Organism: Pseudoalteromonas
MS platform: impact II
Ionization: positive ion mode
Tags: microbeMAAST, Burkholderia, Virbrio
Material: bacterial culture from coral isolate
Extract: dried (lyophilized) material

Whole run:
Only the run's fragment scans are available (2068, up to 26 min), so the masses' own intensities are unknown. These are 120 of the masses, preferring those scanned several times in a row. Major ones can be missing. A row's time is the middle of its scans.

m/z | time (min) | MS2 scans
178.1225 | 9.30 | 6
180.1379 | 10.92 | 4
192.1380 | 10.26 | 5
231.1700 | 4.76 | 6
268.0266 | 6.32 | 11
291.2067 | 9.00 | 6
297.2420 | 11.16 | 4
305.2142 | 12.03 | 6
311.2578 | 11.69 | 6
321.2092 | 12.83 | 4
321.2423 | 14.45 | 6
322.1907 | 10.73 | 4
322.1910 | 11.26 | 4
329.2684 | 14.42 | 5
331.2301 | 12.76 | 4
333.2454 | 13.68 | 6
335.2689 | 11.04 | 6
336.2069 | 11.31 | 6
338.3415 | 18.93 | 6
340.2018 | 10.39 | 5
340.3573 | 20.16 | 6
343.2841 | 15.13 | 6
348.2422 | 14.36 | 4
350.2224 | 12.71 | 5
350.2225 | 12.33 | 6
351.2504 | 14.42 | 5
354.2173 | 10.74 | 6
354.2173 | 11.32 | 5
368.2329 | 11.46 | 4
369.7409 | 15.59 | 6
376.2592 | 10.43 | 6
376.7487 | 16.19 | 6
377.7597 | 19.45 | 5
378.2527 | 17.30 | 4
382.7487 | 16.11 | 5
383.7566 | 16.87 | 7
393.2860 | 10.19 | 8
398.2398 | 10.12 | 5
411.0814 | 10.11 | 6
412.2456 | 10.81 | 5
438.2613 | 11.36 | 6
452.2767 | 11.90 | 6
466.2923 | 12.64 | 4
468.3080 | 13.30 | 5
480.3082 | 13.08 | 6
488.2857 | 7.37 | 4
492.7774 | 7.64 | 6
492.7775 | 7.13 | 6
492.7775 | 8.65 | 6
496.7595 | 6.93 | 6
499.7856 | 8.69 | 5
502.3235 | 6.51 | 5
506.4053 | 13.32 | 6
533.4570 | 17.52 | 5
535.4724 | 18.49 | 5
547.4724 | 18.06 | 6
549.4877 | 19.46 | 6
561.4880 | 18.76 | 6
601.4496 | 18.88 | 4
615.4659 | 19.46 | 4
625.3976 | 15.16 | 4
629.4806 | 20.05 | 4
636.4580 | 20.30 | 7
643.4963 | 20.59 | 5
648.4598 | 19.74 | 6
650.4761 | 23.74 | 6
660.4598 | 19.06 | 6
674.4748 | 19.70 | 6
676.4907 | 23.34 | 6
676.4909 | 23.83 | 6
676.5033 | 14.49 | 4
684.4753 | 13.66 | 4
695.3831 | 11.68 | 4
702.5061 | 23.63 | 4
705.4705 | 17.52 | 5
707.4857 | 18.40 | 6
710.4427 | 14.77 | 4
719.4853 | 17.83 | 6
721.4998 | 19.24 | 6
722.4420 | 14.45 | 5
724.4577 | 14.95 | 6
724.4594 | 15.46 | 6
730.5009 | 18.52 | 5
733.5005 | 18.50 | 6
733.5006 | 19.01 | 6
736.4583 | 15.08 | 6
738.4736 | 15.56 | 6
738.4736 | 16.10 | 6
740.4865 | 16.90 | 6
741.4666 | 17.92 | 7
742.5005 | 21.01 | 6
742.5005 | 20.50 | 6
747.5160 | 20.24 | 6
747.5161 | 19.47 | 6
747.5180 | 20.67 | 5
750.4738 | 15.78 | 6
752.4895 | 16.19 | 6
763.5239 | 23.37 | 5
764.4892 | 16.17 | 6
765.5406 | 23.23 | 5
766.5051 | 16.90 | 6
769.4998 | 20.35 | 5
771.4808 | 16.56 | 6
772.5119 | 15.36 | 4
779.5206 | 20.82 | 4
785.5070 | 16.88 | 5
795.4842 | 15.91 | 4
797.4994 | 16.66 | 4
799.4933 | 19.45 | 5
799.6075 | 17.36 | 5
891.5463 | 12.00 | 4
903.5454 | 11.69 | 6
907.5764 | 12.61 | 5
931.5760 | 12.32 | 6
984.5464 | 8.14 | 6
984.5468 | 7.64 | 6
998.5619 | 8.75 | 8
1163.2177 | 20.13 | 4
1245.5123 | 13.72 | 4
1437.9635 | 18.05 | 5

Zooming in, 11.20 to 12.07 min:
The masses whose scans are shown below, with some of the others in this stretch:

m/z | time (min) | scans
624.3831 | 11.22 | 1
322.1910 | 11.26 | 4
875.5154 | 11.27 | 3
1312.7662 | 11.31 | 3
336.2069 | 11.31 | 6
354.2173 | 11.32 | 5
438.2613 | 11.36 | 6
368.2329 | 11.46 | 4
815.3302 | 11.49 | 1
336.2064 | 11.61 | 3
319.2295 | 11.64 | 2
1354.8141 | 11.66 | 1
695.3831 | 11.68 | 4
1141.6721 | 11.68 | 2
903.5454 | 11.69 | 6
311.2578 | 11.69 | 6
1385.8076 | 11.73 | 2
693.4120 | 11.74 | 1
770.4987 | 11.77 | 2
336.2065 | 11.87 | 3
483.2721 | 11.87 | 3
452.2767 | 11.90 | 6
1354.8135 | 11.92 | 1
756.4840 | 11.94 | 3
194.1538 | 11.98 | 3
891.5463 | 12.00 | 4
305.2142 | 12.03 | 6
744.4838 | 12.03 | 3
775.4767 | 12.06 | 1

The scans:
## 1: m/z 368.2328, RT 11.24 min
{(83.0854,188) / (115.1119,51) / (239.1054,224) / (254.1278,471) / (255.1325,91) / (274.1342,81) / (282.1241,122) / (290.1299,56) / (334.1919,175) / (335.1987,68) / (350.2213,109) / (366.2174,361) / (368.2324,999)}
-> C22H30N3O2+; most likely C22H29N3O2 as [M+H]+. No structure assigned.
Peak formulas, by exact mass: 83.0854 = C6H11+; 115.1119 = C7H15O+; 239.1054 = C14H13N3O+•; 254.1278 = C15H16N3O+; 274.1342 = C20H18O+•; 282.1241 = C16H16N3O2+ (C6H14 lost); 334.1919 = C21H24N3O+; 335.1987 = C21H25N3O+•; 350.2213 = C22H28N3O+ (H2O lost); 368.2324 = C22H30N3O2+ (precursor)

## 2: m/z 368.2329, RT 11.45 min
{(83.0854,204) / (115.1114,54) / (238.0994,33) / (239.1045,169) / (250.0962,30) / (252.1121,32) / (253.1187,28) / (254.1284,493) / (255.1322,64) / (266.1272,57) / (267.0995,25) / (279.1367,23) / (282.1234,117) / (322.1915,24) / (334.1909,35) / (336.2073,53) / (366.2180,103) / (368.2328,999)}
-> C22H30N3O2+; most likely C22H29N3O2 as [M+H]+. No structure assigned.
Peak formulas, by exact mass: 83.0854 = C6H11+; 115.1114 = C7H15O+; 239.1045 = C14H13N3O+•; 252.1121 = C15H14N3O+; 254.1284 = C15H16N3O+; 282.1234 = C16H16N3O2+ (C6H14 lost); 322.1915 = C20H24N3O+ (C2H6O lost); 334.1909 = C21H24N3O+; 336.2073 = C21H26N3O+ (CH4O lost); 368.2328 = C22H30N3O2+ (precursor)

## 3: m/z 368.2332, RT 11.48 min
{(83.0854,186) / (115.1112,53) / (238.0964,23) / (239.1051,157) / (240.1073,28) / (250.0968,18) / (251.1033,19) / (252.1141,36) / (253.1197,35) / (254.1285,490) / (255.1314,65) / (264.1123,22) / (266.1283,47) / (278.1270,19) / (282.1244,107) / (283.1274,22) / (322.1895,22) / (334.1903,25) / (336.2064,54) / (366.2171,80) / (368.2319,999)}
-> C22H30N3O2+; most likely C22H29N3O2 as [M+H]+. No structure assigned.
Peak formulas, by exact mass: 83.0854 = C6H11+; 115.1112 = C7H15O+; 238.0964 = C14H12N3O+; 239.1051 = C14H13N3O+•; 254.1285 = C15H16N3O+; 266.1283 = C16H16N3O+; 282.1244 = C16H16N3O2+ (C6H14 lost); 334.1903 = C21H24N3O+; 336.2064 = C21H26N3O+ (CH4O lost); 368.2319 = C22H30N3O2+ (precursor)

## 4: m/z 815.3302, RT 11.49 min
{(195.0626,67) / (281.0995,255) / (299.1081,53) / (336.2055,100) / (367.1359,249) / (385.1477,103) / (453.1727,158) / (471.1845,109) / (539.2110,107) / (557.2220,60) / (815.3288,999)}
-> [M+Na]+ of C36H56O19, probably CC(O)CC(=O)OC(C)CC(=O)OC(C)CC(=O)OC(C)CC(=O)OC(C)CC(=O)OC(C)CC(=O)OC(C)CC(=O)OC(C)CC(=O)OC(C)CC(=O)O. Likely class: Carboxylic acids and derivatives.
Candidates for C36H56O19 [M+Na]+, with the chance of each: CC(O)CC(=O)OC(C)CC(=O)OC(C)CC(=O)OC(C)CC(=O)OC(C)CC(=O)OC(C)CC(=O)OC(C)CC(=O)OC(C)CC(=O)OC(C)CC(=O)O: 0.78; none of these: 0.22
Peak formulas, by exact mass: 195.0626 = C8H12NaO4+; 281.0995 = C12H18NaO6+; 336.2055 = C21H29NaO2+•; 367.1359 = C16H24NaO8+; 385.1477 = C16H26NaO9+; 453.1727 = C20H30NaO10+; 815.3288 = C36H56NaO19+ (precursor)

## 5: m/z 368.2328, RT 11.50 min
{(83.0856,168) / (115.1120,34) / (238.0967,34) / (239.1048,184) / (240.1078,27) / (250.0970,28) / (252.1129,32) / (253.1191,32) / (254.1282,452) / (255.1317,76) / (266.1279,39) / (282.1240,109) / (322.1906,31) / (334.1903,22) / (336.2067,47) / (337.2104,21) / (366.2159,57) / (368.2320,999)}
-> C22H30N3O2+; most likely C22H29N3O2 as [M+H]+. No structure assigned.
Peak formulas, by exact mass: 83.0856 = C6H11+; 115.1120 = C7H15O+; 238.0967 = C14H12N3O+; 239.1048 = C14H13N3O+•; 252.1129 = C15H14N3O+; 254.1282 = C15H16N3O+; 266.1279 = C16H16N3O+; 282.1240 = C16H16N3O2+ (C6H14 lost); 322.1906 = C20H24N3O+ (C2H6O lost); 334.1903 = C21H24N3O+; 336.2067 = C21H26N3O+ (CH4O lost); 368.2320 = C22H30N3O2+ (precursor)

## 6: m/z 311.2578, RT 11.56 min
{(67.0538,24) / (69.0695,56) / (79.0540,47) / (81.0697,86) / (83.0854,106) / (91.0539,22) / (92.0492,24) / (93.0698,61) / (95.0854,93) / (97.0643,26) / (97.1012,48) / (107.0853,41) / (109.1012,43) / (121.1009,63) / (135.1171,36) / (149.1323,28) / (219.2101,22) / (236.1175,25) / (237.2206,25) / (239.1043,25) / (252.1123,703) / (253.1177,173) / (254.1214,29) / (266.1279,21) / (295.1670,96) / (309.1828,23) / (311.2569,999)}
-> Composition C19H35O3+; not identified further.

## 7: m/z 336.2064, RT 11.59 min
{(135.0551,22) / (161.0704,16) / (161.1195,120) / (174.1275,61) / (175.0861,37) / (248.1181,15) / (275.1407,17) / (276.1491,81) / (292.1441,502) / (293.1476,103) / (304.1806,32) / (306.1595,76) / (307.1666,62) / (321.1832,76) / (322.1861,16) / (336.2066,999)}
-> Composition C21H26N3O+; not identified further. Likely class: Pyrroles.
Peak formulas, by exact mass: 135.0551 = C7H7N2O+; 161.1195 = C11H15N+•; 174.1275 = C12H16N+; 175.0861 = C10H11N2O+; 276.1491 = C18H18N3+ (C3H8O lost); 292.1441 = C18H18N3O+ (C3H8 lost); 304.1806 = C20H22N3+ (CH4O lost); 306.1595 = C19H20N3O+ (C2H6 lost); 321.1832 = C20H23N3O+•; 336.2066 = C21H26N3O+ (precursor)

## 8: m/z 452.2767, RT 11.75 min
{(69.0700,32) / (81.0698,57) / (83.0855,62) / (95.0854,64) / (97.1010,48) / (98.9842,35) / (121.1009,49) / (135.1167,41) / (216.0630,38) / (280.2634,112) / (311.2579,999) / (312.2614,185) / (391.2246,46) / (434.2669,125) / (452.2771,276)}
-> Fragments are those of a lysophosphatidylethanolamine. Mass fits LPE 16:1, C21H42NO7P, as [M+H]+. The chain is known only by its carbons and double bonds.
Peak formulas, by exact mass: 81.0698 = C6H9+; 83.0855 = C6H11+; 95.0854 = C7H11+; 97.1010 = C7H13+; 121.1009 = C9H13+; 135.1167 = C10H15+; 280.2634 = C18H34NO+; 311.2579 = C19H35O3+; 391.2246 = C19H36O6P+ (C2H7NO lost); 434.2669 = C21H41NO6P+ (H2O lost); 452.2771 = C21H43NO7P+ (precursor)

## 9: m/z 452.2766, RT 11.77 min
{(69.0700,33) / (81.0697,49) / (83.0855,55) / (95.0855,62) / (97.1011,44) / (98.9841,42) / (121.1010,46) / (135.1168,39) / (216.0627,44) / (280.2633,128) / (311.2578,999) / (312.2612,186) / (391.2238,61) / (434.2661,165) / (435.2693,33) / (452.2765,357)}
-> LPE 16:1, C21H42NO7P, [M+H]+; lysophosphatidylethanolamine by its class-specific fragments.
Peak formulas, by exact mass: 81.0697 = C6H9+; 83.0855 = C6H11+; 95.0855 = C7H11+; 97.1011 = C7H13+; 98.9841 = H4O4P+; 121.1010 = C9H13+; 216.0627 = C5H15NO6P+; 280.2633 = C18H34NO+; 311.2578 = C19H35O3+; 391.2238 = C19H36O6P+ (C2H7NO lost); 434.2661 = C21H41NO6P+ (H2O lost); 452.2765 = C21H43NO7P+ (precursor)

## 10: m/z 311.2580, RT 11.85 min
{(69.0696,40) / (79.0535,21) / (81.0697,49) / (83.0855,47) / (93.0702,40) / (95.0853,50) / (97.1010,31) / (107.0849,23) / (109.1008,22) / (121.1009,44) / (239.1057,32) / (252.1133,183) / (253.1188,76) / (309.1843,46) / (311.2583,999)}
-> Composition C19H35O3+; not identified further.
Peak formulas, by exact mass: 69.0696 = C5H9+; 79.0535 = C6H7+; 81.0697 = C6H9+; 83.0855 = C6H11+; 93.0702 = C7H9+; 95.0853 = C7H11+; 97.1010 = C7H13+; 107.0849 = C8H11+; 109.1008 = C8H13+; 121.1009 = C9H13+; 311.2583 = C19H35O3+ (precursor)

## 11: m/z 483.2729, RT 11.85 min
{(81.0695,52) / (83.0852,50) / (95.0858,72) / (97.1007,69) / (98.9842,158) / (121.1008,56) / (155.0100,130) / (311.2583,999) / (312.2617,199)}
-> C22H44O9P+; most likely C22H43O9P as [M+H]+. No structure assigned. Likely class: Glycerophospholipids.
Peak formulas, by exact mass: 81.0695 = C6H9+; 83.0852 = C6H11+; 95.0858 = C7H11+; 97.1007 = C7H13+; 98.9842 = H4O4P+; 121.1008 = C9H13+; 155.0100 = C3H8O5P+; 311.2583 = C19H35O3+

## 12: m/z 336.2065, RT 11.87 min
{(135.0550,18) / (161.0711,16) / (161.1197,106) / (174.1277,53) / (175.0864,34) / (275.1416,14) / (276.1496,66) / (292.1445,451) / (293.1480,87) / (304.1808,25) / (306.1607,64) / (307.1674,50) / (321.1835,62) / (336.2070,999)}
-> [M+H]+ of C21H25N3O; a weak lead is CCc1[nH]c(C=C2N=C(c3ccc[nH]3)C=C2OC)c2c1CCCC2C or something close to it. Likely class: Pyrroles.
Candidates for C21H25N3O [M+H]+, with the chance of each: CCc1[nH]c(C=C2N=C(c3ccc[nH]3)C=C2OC)c2c1CCCC2C: 0.17; CCC1CCCc2c(C)[nH]c(C=c3[nH]c(=C4C=CC=N4)cc3OC)c21 (in silico): 0.12; none of these: 0.71
Peak formulas, by exact mass: 161.1197 = C11H15N+•; 174.1277 = C12H16N+; 175.0864 = C10H11N2O+; 276.1496 = C18H18N3+ (C3H8O lost); 292.1445 = C18H18N3O+ (C3H8 lost); 304.1808 = C20H22N3+ (CH4O lost); 306.1607 = C19H20N3O+ (C2H6 lost); 307.1674 = C19H21N3O+•; 321.1835 = C20H23N3O+•; 336.2070 = C21H26N3O+ (precursor)

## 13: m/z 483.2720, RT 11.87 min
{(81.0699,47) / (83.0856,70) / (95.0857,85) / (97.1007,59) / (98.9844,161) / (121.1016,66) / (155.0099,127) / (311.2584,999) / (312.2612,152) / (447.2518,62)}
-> C22H44O9P+; most likely C22H43O9P as [M+H]+. No structure assigned. Likely class: Glycerophospholipids.
Peak formulas, by exact mass: 81.0699 = C6H9+; 83.0856 = C6H11+; 95.0857 = C7H11+; 97.1007 = C7H13+; 98.9844 = H4O4P+; 121.1016 = C9H13+; 155.0099 = C3H8O5P+; 311.2584 = C19H35O3+; 447.2518 = C22H40O7P+ (2 H2O lost)

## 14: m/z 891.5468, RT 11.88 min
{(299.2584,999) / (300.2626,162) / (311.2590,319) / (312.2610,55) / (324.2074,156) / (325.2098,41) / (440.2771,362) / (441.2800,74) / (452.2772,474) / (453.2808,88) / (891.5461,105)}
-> Ion formula probably C41H76N7O14+. What was isolated is the M+1 isotope of that ion.

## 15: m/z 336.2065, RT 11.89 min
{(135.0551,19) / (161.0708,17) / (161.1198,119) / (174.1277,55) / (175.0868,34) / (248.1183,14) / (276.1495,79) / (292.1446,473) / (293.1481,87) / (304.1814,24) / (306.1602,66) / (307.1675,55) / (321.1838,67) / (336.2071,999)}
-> [M+H]+ of C21H25N3O; a weak lead is CCc1[nH]c(C=C2N=C(c3ccc[nH]3)C=C2OC)c2c1CCCC2C or something close to it. Likely class: Pyrroles.
Candidates for C21H25N3O [M+H]+, with the chance of each: CCc1[nH]c(C=C2N=C(c3ccc[nH]3)C=C2OC)c2c1CCCC2C: 0.17; CCC1CCCc2c(C)[nH]c(C=c3[nH]c(=C4C=CC=N4)cc3OC)c21 (in silico): 0.12; none of these: 0.71
Peak formulas, by exact mass: 135.0551 = C7H7N2O+; 161.1198 = C11H15N+•; 174.1277 = C12H16N+; 175.0868 = C10H11N2O+; 276.1495 = C18H18N3+ (C3H8O lost); 292.1446 = C18H18N3O+ (C3H8 lost); 304.1814 = C20H22N3+ (CH4O lost); 306.1602 = C19H20N3O+ (C2H6 lost); 307.1675 = C19H21N3O+•; 321.1838 = C20H23N3O+•; 336.2071 = C21H26N3O+ (precursor)

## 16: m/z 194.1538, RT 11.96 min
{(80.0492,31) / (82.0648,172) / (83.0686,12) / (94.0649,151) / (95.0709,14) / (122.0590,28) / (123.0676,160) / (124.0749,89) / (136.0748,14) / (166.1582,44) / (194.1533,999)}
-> C12H20NO+; most likely C12H19NO as [M+H]+. No structure assigned.
Candidates for C12H19NO [M+H]+, with the chance of each: 5-hexyl-1-methylpyrrole-2-carbaldehyde, CCCCCCc1ccc(C=O)n1C: 0.49; none of these: 0.51
Peak formulas, by exact mass: 80.0492 = C5H6N+; 82.0648 = C5H8N+; 94.0649 = C6H8N+; 122.0590 = C7H8NO+ (C5H12 lost); 123.0676 = C7H9NO+•; 124.0749 = C7H10NO+ (C5H10 lost); 136.0748 = C8H10NO+ (C4H10 lost); 166.1582 = C11H20N+ (CO lost); 194.1533 = C12H20NO+ (precursor)

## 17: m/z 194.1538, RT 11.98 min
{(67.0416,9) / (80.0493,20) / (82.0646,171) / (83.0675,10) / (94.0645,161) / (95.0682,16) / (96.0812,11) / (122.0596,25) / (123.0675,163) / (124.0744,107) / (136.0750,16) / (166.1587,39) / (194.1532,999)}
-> C12H20NO+; most likely C12H19NO as [M+H]+. No structure assigned.
Candidates for C12H19NO [M+H]+, with the chance of each: 5-hexyl-1-methylpyrrole-2-carbaldehyde, CCCCCCc1ccc(C=O)n1C: 0.49; none of these: 0.51
Peak formulas, by exact mass: 80.0493 = C5H6N+; 82.0646 = C5H8N+; 94.0645 = C6H8N+; 96.0812 = C6H10N+ (C6H10O lost); 122.0596 = C7H8NO+ (C5H12 lost); 123.0675 = C7H9NO+•; 136.0750 = C8H10NO+ (C4H10 lost); 166.1587 = C11H20N+ (CO lost); 194.1532 = C12H20NO+ (precursor)

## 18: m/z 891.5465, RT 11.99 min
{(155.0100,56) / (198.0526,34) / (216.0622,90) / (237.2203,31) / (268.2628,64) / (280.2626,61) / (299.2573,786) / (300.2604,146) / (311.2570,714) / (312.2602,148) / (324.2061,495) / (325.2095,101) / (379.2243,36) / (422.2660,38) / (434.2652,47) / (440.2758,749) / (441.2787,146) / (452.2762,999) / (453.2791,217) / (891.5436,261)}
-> Ion formula probably C41H76N7O14+. What was isolated is the M+1 isotope of that ion.

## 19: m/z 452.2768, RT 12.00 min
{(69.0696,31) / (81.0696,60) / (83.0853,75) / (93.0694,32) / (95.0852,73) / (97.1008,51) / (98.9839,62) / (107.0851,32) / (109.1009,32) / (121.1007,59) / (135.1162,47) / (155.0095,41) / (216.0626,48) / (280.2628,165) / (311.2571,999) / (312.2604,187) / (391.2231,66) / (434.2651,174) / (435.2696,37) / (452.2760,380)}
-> Fragments are those of a lysophosphatidylethanolamine. Mass fits LPE 16:1, C21H42NO7P, as [M+H]+. The chain is known only by its carbons and double bonds.
Peak formulas, by exact mass: 81.0696 = C6H9+; 83.0853 = C6H11+; 95.0852 = C7H11+; 97.1008 = C7H13+; 98.9839 = H4O4P+; 121.1007 = C9H13+; 135.1162 = C10H15+; 155.0095 = C3H8O5P+; 216.0626 = C5H15NO6P+; 280.2628 = C18H34NO+; 311.2571 = C19H35O3+; 391.2231 = C19H36O6P+ (C2H7NO lost); 434.2651 = C21H41NO6P+ (H2O lost); 452.2760 = C21H43NO7P+ (precursor)

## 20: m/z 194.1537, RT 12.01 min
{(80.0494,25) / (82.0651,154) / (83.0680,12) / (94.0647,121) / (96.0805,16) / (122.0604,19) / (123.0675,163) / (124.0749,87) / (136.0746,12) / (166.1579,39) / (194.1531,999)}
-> C12H20NO+; most likely C12H19NO as [M+H]+. No structure assigned.
Candidates for C12H19NO [M+H]+, with the chance of each: 5-hexyl-1-methylpyrrole-2-carbaldehyde, CCCCCCc1ccc(C=O)n1C: 0.49; none of these: 0.51
Peak formulas, by exact mass: 80.0494 = C5H6N+; 82.0651 = C5H8N+; 94.0647 = C6H8N+; 96.0805 = C6H10N+ (C6H10O lost); 122.0604 = C7H8NO+ (C5H12 lost); 123.0675 = C7H9NO+•; 124.0749 = C7H10NO+ (C5H10 lost); 194.1531 = C12H20NO+ (precursor)

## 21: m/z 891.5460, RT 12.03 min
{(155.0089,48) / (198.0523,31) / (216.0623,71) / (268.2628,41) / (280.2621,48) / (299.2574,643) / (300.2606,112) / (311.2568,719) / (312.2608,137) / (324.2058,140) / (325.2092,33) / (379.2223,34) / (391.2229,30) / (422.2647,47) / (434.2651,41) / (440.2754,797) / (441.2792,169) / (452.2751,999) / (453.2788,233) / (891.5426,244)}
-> Ion formula probably C41H76N7O14+. What was isolated is the M+1 isotope of that ion.

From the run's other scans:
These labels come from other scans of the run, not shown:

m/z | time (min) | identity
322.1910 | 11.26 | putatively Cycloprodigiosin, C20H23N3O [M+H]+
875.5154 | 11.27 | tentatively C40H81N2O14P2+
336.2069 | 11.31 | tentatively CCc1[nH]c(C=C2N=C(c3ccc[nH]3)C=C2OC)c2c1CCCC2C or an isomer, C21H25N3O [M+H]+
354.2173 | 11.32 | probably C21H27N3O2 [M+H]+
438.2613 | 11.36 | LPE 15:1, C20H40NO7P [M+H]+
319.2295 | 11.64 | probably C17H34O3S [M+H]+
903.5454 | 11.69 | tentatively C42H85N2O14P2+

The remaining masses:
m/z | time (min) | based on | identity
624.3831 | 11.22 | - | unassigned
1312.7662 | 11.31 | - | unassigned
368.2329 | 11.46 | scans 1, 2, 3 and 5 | probably C22H29N3O2 [M+H]+
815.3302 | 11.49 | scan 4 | likely CC(O)CC(=O)OC(C)CC(=O)OC(C)CC(=O)OC(C)CC(=O)OC(C)CC(=O)OC(C)CC(=O)OC(C)CC(=O)OC(C)CC(=O)OC(C)CC(=O)O, C36H56O19 [M+Na]+, usually a lab contaminant
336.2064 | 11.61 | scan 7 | C21H26N3O+
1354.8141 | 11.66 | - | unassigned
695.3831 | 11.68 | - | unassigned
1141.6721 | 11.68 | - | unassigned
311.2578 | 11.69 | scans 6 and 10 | probably C19H35O3+
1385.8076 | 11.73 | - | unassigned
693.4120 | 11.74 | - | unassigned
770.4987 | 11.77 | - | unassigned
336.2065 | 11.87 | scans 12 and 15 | tentatively CCc1[nH]c(C=C2N=C(c3ccc[nH]3)C=C2OC)c2c1CCCC2C or an isomer, C21H25N3O [M+H]+
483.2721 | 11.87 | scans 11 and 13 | probably C22H43O9P [M+H]+
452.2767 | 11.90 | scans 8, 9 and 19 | LPE 16:1, C21H42NO7P [M+H]+
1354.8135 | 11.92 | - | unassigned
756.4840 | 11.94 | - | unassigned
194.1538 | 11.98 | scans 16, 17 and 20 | probably C12H19NO [M+H]+
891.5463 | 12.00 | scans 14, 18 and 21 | perhaps an isotope peak of C41H76N7O14+
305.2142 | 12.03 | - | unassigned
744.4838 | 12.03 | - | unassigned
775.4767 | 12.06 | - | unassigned